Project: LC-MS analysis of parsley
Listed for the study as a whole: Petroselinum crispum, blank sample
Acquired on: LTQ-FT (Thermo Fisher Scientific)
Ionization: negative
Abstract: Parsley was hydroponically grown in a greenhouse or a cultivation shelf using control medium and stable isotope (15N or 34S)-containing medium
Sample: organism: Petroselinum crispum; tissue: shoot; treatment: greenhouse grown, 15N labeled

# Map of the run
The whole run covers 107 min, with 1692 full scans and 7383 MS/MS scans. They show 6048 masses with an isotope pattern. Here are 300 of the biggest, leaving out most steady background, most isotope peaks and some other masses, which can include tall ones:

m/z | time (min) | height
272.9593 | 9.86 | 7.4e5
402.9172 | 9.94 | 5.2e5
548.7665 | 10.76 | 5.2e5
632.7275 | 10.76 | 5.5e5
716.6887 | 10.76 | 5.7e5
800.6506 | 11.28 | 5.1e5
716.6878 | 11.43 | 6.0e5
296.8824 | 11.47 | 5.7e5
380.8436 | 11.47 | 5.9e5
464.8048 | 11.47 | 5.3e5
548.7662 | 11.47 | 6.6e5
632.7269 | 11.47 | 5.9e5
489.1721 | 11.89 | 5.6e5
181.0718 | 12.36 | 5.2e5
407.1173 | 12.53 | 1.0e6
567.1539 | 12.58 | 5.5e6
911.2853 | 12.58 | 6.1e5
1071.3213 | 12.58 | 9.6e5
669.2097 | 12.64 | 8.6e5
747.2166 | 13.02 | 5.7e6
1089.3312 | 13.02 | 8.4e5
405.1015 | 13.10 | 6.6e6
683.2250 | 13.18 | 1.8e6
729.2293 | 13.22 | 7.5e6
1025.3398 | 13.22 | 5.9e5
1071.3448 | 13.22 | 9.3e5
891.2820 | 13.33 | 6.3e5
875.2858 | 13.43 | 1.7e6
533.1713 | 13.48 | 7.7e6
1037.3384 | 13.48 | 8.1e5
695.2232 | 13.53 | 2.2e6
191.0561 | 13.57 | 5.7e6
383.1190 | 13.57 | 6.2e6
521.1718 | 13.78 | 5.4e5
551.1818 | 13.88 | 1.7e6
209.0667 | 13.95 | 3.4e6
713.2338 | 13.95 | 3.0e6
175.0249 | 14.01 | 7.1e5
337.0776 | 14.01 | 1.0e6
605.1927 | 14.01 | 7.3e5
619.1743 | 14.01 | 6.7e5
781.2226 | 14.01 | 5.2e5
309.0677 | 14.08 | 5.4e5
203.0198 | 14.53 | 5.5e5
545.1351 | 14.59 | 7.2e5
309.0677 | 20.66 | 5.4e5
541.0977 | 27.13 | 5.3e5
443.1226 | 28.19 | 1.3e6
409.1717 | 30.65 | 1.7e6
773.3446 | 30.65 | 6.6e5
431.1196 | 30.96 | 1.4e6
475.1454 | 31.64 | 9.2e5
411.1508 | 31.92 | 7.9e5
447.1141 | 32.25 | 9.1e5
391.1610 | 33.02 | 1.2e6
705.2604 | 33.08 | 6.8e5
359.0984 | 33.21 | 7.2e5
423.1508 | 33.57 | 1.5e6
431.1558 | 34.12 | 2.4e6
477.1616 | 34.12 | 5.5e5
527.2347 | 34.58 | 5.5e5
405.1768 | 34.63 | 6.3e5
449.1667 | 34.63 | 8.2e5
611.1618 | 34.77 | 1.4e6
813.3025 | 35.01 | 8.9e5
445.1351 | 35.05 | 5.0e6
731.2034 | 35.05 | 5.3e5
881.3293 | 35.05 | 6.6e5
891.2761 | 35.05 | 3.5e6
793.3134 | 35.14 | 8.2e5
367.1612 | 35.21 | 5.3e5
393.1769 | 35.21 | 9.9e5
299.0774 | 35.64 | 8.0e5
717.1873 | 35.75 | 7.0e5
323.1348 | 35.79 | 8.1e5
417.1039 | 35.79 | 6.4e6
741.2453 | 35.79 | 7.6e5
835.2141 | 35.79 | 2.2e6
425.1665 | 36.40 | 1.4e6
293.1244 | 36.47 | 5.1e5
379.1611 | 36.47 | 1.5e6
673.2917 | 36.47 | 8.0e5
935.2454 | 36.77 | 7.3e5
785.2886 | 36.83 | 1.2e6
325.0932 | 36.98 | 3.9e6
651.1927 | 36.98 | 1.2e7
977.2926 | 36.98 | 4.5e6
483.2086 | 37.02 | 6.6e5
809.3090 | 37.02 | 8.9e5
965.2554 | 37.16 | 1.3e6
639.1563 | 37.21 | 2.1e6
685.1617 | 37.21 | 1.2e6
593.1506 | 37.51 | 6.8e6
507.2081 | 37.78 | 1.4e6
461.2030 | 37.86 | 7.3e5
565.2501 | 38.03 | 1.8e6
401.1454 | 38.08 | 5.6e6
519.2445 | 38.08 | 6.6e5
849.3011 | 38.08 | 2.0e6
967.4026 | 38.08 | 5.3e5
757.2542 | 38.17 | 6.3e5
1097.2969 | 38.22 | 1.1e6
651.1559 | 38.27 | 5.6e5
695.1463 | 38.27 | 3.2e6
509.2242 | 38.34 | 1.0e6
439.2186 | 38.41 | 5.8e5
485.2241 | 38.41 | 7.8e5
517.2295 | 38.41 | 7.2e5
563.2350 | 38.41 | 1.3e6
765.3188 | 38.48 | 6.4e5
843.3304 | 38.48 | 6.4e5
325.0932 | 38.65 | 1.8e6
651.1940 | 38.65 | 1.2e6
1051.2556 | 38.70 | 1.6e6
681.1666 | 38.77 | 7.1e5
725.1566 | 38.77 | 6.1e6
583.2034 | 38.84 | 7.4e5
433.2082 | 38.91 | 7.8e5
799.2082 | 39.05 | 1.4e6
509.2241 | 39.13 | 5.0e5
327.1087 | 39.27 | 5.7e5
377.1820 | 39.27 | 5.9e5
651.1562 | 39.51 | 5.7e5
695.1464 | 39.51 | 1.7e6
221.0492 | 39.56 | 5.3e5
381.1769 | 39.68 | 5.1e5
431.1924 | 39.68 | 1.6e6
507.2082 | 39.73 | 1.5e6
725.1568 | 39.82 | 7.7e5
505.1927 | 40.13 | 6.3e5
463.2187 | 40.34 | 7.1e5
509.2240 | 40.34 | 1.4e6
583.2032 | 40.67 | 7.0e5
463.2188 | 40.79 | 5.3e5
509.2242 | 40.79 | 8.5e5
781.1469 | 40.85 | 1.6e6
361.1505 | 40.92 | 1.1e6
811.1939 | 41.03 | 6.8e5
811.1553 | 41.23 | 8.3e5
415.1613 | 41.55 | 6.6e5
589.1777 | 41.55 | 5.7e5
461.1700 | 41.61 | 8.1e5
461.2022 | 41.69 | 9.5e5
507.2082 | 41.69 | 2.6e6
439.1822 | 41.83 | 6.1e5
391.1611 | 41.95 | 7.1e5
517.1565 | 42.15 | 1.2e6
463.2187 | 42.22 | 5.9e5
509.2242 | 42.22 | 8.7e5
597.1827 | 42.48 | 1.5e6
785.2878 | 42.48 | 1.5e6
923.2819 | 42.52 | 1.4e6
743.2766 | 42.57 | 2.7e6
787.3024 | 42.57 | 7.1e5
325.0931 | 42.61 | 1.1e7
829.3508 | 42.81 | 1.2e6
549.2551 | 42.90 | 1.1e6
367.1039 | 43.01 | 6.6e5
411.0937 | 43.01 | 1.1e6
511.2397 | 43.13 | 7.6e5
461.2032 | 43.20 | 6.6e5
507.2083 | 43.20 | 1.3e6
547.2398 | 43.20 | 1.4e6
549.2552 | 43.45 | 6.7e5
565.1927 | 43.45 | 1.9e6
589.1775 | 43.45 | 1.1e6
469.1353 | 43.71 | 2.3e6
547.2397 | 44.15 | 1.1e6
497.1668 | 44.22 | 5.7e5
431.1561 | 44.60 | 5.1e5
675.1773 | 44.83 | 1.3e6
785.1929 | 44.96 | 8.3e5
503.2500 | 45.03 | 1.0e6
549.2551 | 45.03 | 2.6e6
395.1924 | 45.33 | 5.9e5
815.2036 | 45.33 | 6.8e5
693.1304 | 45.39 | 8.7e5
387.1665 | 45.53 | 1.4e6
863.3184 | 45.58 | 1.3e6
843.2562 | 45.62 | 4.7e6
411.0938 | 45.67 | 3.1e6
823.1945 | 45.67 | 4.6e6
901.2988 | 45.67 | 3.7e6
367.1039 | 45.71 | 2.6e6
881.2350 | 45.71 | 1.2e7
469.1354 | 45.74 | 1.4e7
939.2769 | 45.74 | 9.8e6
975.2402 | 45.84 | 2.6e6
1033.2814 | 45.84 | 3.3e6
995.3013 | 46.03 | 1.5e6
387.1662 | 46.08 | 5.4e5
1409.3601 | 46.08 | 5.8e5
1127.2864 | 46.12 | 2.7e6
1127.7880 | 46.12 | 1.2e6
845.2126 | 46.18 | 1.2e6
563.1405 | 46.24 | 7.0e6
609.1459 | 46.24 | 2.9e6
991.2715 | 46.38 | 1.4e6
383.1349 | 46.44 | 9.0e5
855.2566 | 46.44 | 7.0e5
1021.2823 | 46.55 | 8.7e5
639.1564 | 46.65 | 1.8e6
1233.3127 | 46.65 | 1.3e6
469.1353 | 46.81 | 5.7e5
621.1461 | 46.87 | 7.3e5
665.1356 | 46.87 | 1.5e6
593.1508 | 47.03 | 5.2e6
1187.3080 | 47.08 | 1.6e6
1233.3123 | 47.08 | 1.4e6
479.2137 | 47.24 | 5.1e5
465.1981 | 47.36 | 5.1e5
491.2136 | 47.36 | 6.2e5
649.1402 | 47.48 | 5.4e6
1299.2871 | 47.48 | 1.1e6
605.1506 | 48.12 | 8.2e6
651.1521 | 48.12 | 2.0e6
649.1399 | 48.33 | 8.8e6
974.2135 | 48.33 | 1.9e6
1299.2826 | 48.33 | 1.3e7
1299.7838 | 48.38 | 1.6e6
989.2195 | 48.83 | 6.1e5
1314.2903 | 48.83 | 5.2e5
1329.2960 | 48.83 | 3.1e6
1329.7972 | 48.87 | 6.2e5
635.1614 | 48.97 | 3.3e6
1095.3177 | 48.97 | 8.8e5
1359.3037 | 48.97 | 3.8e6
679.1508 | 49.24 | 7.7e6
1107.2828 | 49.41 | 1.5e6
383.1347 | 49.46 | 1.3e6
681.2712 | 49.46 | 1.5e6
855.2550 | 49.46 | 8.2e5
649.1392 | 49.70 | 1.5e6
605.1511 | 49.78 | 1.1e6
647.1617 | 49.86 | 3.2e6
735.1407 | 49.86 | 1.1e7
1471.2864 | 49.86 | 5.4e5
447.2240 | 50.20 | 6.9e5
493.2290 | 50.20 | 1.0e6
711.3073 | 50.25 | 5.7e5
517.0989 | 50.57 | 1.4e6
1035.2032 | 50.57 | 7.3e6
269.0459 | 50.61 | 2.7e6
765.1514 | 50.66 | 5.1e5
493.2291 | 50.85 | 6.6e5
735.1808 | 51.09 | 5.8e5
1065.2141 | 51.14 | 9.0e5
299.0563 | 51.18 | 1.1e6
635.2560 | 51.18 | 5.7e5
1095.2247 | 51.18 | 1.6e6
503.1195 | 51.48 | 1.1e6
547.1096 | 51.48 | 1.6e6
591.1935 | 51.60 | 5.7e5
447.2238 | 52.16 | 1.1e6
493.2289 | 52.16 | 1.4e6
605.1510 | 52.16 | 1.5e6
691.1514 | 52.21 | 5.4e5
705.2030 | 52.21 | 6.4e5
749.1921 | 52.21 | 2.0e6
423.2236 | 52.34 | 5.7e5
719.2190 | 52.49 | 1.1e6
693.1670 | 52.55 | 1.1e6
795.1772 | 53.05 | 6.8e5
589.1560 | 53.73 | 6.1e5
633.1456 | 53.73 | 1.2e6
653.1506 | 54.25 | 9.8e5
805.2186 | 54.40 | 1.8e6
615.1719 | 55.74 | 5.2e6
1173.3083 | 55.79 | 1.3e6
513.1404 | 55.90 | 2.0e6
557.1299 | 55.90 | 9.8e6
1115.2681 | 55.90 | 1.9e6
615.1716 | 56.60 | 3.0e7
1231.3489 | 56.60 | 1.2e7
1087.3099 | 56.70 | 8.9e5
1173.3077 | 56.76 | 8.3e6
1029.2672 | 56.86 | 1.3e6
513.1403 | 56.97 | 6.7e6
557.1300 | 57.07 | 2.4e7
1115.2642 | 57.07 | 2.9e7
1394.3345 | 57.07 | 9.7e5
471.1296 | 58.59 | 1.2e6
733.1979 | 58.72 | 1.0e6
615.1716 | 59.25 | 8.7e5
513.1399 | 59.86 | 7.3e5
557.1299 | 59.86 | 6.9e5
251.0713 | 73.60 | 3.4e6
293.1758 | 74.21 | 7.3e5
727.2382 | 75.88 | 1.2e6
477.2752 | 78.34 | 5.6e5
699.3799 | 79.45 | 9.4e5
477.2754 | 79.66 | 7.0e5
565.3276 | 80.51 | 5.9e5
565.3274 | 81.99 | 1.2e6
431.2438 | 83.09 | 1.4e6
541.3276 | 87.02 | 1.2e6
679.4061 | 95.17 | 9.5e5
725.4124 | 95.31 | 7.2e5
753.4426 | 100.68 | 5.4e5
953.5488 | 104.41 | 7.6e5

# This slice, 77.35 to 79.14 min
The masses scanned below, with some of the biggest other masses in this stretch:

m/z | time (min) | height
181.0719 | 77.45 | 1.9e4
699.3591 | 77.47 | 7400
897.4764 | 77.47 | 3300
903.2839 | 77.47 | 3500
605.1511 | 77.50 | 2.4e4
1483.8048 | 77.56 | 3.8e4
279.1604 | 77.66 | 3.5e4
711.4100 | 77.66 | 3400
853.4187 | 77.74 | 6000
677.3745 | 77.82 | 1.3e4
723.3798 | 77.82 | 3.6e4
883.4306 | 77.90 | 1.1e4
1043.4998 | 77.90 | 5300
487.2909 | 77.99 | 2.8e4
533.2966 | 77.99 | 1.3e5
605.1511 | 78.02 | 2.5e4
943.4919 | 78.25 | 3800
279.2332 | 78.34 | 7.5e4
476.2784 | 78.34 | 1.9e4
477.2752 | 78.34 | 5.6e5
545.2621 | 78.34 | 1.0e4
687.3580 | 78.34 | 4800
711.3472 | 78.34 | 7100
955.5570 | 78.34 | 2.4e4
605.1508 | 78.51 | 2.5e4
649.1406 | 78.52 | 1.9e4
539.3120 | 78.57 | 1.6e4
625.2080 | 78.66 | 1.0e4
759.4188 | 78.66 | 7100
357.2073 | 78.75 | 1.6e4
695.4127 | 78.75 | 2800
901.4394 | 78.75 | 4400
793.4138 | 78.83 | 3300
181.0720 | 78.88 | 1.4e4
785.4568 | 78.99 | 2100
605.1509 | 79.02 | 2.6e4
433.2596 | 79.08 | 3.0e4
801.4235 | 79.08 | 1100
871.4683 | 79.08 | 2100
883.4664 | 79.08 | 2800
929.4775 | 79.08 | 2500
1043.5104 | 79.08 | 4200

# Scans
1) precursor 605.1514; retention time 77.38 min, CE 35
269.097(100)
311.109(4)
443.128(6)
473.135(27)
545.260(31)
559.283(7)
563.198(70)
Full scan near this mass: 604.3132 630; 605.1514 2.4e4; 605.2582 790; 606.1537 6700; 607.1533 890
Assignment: Ion formula probably C28H29O15-. A better scan would help confirm this. Much of the strong signal is not assigned to this ion.

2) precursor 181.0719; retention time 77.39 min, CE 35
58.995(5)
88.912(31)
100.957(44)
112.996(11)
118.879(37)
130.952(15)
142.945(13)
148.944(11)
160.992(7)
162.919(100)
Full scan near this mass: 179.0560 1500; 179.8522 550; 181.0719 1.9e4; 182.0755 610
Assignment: Ion formula probably C6H13O6-. Much of the strong signal is not assigned to this ion.

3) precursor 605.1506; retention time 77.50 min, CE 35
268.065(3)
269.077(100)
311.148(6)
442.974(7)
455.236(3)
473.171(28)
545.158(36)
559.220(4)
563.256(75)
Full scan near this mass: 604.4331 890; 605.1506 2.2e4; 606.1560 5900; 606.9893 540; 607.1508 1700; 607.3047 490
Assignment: Composition C28H29O15-; not identified further. A better scan would help confirm this. Much of the strong signal is not assigned to this ion.

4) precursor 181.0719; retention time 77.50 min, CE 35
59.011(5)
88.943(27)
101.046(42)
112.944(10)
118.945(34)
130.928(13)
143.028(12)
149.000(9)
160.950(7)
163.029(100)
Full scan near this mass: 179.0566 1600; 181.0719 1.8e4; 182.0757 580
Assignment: Ion formula probably C6H13O6-. A better scan would help confirm this. Much of the strong signal is not assigned to this ion.

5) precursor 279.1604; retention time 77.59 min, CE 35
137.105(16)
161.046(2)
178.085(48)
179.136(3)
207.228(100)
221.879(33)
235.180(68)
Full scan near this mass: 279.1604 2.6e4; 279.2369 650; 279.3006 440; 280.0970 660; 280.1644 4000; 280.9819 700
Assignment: Ion formula probably C16H23O4-. Much of the strong signal is not assigned to this ion.

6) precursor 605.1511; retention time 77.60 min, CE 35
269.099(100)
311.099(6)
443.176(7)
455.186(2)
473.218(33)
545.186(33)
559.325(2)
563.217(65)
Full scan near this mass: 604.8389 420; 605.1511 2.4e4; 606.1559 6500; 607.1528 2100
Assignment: Composition C28H29O15-; not identified further. A better scan would help confirm this. Much of the strong signal is not assigned to this ion.

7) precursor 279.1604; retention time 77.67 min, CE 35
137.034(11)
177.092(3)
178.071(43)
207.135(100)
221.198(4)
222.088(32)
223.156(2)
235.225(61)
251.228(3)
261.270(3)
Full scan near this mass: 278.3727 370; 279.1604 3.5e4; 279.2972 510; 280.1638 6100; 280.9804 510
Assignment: Ion formula probably C16H23O4-. Much of the strong signal is not assigned to this ion.

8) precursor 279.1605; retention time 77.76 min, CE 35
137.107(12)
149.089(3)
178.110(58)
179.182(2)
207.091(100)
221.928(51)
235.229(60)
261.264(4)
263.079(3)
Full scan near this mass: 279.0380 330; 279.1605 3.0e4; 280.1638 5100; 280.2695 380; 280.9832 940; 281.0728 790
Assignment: Ion formula probably C16H23O4-. A better scan would help confirm this. Much of the strong signal is not assigned to this ion.

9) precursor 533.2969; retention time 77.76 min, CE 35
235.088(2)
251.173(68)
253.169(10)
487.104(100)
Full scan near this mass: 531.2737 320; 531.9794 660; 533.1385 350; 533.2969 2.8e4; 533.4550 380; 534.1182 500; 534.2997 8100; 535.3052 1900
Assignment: Ion formula probably C26H45O11-. This ion alone may not settle the call. Much of the strong signal is not assigned to this ion.

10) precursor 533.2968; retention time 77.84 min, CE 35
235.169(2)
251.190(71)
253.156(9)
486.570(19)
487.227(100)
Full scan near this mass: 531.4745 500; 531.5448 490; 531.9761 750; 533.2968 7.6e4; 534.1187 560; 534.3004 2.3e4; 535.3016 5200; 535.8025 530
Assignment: Composition C26H45O11-; not identified further. This ion alone may not settle the call. Much of the strong signal is not assigned to this ion.

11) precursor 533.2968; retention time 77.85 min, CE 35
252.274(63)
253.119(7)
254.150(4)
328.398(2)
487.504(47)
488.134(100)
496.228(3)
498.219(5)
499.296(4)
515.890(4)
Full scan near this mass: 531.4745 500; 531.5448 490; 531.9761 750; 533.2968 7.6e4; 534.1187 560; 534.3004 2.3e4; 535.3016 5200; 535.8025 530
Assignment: Ion formula probably C26H45O11-. This ion alone may not settle the call. Much of the strong signal is not assigned to this ion.

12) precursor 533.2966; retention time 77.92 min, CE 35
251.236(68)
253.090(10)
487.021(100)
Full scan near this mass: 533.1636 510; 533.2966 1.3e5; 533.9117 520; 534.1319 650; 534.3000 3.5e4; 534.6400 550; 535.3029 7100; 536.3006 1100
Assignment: Ion formula probably C26H45O11-. This ion alone may not settle the call. Much of the strong signal is not assigned to this ion.

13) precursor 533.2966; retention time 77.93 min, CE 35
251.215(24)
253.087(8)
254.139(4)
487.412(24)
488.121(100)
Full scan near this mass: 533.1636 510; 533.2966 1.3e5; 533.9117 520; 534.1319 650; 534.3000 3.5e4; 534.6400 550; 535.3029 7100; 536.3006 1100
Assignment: Ion formula probably C26H45O11-. This ion alone may not settle the call. Much of the strong signal is not assigned to this ion.

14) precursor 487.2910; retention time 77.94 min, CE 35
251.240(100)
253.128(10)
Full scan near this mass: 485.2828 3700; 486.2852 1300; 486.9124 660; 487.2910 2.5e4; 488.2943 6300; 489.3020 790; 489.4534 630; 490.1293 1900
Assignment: Ion formula probably C25H43O9-.

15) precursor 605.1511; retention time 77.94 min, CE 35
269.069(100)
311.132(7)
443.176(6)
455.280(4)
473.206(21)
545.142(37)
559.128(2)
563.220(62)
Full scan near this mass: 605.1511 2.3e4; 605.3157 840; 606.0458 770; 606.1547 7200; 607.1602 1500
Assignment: Ion formula probably C28H29O15-. A better scan would help confirm this. Much of the strong signal is not assigned to this ion.

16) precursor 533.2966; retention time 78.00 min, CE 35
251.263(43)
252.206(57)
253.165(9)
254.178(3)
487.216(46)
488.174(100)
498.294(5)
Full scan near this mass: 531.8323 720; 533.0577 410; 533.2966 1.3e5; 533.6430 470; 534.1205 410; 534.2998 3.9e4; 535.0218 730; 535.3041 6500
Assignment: Ion formula probably C26H45O11-. This ion alone may not settle the call. Much of the strong signal is not assigned to this ion.

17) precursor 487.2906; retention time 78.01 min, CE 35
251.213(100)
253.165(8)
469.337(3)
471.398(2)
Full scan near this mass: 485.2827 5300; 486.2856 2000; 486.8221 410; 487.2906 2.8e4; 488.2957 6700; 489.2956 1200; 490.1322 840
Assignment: Ion formula probably C25H43O9-. A better scan would help confirm this. Much of the strong signal is not assigned to this ion.

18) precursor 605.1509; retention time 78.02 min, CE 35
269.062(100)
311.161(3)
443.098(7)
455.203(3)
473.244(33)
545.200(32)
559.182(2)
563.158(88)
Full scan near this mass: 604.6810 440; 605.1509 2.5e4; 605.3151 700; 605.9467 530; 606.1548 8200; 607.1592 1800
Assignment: Ion formula probably C28H29O15-. A better scan would help confirm this. Much of the strong signal is not assigned to this ion.

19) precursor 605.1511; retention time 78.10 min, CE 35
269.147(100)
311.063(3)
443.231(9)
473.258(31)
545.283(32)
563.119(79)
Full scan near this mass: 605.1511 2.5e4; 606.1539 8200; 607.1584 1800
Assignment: Ion formula probably C28H29O15-. A better scan would help confirm this. Much of the strong signal is not assigned to this ion.

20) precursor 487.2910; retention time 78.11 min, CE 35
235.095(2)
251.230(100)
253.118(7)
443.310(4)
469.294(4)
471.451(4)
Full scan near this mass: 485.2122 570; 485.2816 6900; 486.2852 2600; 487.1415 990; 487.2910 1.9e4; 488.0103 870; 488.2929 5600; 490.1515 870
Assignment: Ion formula probably C25H43O9-. A better scan would help confirm this. Much of the strong signal is not assigned to this ion.

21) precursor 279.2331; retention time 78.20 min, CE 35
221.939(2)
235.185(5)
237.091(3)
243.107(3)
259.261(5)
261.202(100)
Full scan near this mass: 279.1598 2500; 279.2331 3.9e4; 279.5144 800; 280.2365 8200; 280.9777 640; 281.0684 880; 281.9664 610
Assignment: Ion formula probably C18H31O2-. Much of the strong signal is not assigned to this ion.

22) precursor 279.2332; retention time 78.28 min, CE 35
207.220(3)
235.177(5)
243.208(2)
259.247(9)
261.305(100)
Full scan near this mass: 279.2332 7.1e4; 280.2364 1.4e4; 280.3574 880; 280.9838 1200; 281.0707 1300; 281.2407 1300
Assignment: Ion formula probably C18H31O2-. Much of the strong signal is not assigned to this ion.

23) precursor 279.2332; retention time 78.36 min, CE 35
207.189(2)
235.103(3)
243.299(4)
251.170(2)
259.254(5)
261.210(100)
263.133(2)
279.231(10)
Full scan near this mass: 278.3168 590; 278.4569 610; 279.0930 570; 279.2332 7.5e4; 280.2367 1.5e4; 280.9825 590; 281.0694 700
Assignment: Ion formula probably C18H31O2-. A better scan would help confirm this. Much of the strong signal is not assigned to this ion.

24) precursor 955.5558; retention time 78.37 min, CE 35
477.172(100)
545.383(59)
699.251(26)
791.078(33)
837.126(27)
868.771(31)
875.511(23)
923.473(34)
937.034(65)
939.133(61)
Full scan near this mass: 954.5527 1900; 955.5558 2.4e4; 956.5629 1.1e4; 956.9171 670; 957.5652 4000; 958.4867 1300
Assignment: Assigned product ions: 875.511 C48H76O12P-, 477.172 C31H25O5-. Ion formula probably C50H84O15P-. Much of the strong signal is not assigned to this ion.

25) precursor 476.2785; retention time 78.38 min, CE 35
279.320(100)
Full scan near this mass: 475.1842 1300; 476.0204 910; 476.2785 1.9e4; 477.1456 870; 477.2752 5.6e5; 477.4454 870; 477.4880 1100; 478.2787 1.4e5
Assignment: Ion formula probably C23H43NO7P-. Much of the strong signal is not assigned to this ion.

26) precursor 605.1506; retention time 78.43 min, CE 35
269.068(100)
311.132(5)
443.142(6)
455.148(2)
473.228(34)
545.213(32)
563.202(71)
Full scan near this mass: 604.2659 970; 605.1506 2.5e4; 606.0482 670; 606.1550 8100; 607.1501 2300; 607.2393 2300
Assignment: Ion formula probably C28H29O15-. A better scan would help confirm this. Much of the strong signal is not assigned to this ion.

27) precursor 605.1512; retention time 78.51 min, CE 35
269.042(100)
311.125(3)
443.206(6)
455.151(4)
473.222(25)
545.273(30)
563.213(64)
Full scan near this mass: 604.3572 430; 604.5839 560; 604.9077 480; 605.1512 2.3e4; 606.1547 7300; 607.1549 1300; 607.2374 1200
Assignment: Composition C28H29O15-; not identified further. A better scan would help confirm this. Much of the strong signal is not assigned to this ion.

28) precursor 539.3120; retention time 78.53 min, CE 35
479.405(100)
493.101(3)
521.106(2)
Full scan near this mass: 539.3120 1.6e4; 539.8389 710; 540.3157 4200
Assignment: Ion formula probably C31H43N2O6-. A better scan would help confirm this. Much of the strong signal is not assigned to this ion.

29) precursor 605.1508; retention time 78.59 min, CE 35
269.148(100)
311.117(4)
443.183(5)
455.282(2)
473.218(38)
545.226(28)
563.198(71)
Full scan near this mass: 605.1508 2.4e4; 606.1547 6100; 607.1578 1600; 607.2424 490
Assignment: Ion formula probably C28H29O15-. A better scan would help confirm this. Much of the strong signal is not assigned to this ion.

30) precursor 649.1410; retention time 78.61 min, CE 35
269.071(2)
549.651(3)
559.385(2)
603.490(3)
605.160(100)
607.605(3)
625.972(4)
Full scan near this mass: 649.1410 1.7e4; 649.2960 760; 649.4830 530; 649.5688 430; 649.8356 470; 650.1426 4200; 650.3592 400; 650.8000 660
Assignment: Tentative formulas, best first: C33H31O10P2- 0.08. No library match.

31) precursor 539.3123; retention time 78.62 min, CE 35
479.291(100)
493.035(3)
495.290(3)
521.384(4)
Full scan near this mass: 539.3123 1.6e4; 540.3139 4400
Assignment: Neutral losses: C2H4O2 to 479.291. Ion formula probably C31H43N2O6-. Estimated probability 0.88.

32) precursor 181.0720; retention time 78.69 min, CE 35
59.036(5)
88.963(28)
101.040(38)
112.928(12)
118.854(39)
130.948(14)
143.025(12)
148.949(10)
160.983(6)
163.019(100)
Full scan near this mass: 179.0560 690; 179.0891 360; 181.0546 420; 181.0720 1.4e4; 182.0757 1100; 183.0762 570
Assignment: Ion formula probably C6H13O6-. A better scan would help confirm this. Much of the strong signal is not assigned to this ion.

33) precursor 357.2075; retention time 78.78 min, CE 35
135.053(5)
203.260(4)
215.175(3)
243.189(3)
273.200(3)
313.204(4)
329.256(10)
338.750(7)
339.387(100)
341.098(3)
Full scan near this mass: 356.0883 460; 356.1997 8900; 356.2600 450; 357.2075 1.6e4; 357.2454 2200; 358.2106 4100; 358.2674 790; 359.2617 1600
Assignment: Ion formula probably C22H29O4-. A better scan would help confirm this. Much of the strong signal is not assigned to this ion.

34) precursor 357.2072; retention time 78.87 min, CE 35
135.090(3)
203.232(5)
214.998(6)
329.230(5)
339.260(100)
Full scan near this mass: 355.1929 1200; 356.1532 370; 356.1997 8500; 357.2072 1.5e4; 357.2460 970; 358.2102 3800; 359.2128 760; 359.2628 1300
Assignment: Ion formula probably C22H29O4-. Much of the strong signal is not assigned to this ion.

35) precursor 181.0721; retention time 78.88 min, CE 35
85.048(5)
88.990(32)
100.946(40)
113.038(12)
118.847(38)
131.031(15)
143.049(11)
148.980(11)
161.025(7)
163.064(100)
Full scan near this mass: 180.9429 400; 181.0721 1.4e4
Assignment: Ion formula probably C6H13O6-. Much of the strong signal is not assigned to this ion.

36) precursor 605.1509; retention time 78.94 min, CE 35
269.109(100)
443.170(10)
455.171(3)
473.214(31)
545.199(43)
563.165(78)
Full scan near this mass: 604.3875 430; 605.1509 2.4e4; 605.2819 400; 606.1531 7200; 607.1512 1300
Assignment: Ion formula probably C28H29O15-. A better scan would help confirm this. Much of the strong signal is not assigned to this ion.

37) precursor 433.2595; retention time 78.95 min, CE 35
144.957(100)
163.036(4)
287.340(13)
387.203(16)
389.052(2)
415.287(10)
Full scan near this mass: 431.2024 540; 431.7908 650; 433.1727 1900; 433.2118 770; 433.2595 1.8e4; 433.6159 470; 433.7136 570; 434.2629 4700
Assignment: Ion formula probably C25H37O6-. A better scan would help confirm this. Much of the strong signal is not assigned to this ion.

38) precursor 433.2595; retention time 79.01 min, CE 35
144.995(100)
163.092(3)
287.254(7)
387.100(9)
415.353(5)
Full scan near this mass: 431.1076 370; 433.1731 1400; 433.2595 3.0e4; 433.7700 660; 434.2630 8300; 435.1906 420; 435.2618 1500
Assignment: Ion formula probably C25H37O6-. A better scan would help confirm this. Much of the strong signal is not assigned to this ion.

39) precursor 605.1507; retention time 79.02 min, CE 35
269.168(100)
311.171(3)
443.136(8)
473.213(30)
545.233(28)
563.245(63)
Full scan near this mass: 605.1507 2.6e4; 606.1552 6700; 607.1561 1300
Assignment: Ion formula probably C28H29O15-. A better scan would help confirm this. Much of the strong signal is not assigned to this ion.

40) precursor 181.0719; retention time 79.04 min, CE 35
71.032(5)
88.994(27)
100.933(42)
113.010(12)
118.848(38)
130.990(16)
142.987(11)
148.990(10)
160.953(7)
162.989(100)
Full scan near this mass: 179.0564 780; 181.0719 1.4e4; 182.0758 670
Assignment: Neutral losses: C5H8 to 113.010. Ion formula probably C6H13O6-. Much of the strong signal is not assigned to this ion.

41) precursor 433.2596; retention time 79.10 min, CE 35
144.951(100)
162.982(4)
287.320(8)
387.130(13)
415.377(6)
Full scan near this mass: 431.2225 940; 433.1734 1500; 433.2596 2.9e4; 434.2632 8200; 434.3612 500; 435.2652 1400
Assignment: Ion formula probably C25H37O6-. A better scan would help confirm this. Much of the strong signal is not assigned to this ion.

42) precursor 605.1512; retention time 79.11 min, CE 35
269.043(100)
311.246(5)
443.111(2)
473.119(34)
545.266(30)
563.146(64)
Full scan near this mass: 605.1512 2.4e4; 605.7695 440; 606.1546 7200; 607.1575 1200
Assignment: Ion formula probably C28H29O15-. A better scan would help confirm this.

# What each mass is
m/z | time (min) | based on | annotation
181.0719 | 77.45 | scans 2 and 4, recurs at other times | tentatively C6H13O6- (the spectrum may be mixed) (perhaps background, or a peak's tail)
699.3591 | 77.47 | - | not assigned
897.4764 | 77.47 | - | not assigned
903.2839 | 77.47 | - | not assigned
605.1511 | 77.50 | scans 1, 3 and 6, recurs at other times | tentatively C28H29O15- (the spectrum may be mixed) (perhaps background, or a peak's tail)
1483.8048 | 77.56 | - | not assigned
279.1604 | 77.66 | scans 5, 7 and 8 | tentatively C16H23O4- (the spectrum may be mixed)
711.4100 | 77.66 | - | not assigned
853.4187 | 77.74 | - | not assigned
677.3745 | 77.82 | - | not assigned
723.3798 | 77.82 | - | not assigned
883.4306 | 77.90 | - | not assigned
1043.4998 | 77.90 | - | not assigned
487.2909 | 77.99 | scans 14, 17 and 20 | tentatively C25H43O9-
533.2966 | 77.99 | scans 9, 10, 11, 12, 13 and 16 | tentatively C26H45O11- (the spectrum may be mixed)
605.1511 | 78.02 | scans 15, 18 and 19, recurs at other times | tentatively C28H29O15- (the spectrum may be mixed) (perhaps background, or a peak's tail)
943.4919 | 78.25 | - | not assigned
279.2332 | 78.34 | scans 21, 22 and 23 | tentatively C18H31O2- (the spectrum may be mixed)
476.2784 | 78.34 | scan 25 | tentatively C23H43NO7P- (the spectrum may be mixed)
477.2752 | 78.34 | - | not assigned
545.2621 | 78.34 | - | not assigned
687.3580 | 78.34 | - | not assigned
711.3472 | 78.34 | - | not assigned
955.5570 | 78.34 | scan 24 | tentatively C50H84O15P- (the spectrum may be mixed)
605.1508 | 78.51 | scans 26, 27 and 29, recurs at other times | tentatively C28H29O15- (the spectrum may be mixed) (perhaps background, or a peak's tail)
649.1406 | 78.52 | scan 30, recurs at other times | not assigned (perhaps background, or a peak's tail)
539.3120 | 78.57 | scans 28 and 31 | tentatively C31H43N2O6- (the spectrum may be mixed)
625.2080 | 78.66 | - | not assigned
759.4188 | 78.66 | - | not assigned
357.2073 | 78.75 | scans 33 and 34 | tentatively C22H29O4- (the spectrum may be mixed)
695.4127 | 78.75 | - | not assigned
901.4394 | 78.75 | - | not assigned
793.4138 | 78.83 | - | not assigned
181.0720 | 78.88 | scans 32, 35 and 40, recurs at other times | tentatively C6H13O6- (the spectrum may be mixed) (perhaps background, or a peak's tail)
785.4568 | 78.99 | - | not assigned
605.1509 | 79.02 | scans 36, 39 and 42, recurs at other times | tentatively C28H29O15- (the spectrum may be mixed) (perhaps background, or a peak's tail)
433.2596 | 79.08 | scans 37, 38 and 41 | tentatively C25H37O6- (the spectrum may be mixed)
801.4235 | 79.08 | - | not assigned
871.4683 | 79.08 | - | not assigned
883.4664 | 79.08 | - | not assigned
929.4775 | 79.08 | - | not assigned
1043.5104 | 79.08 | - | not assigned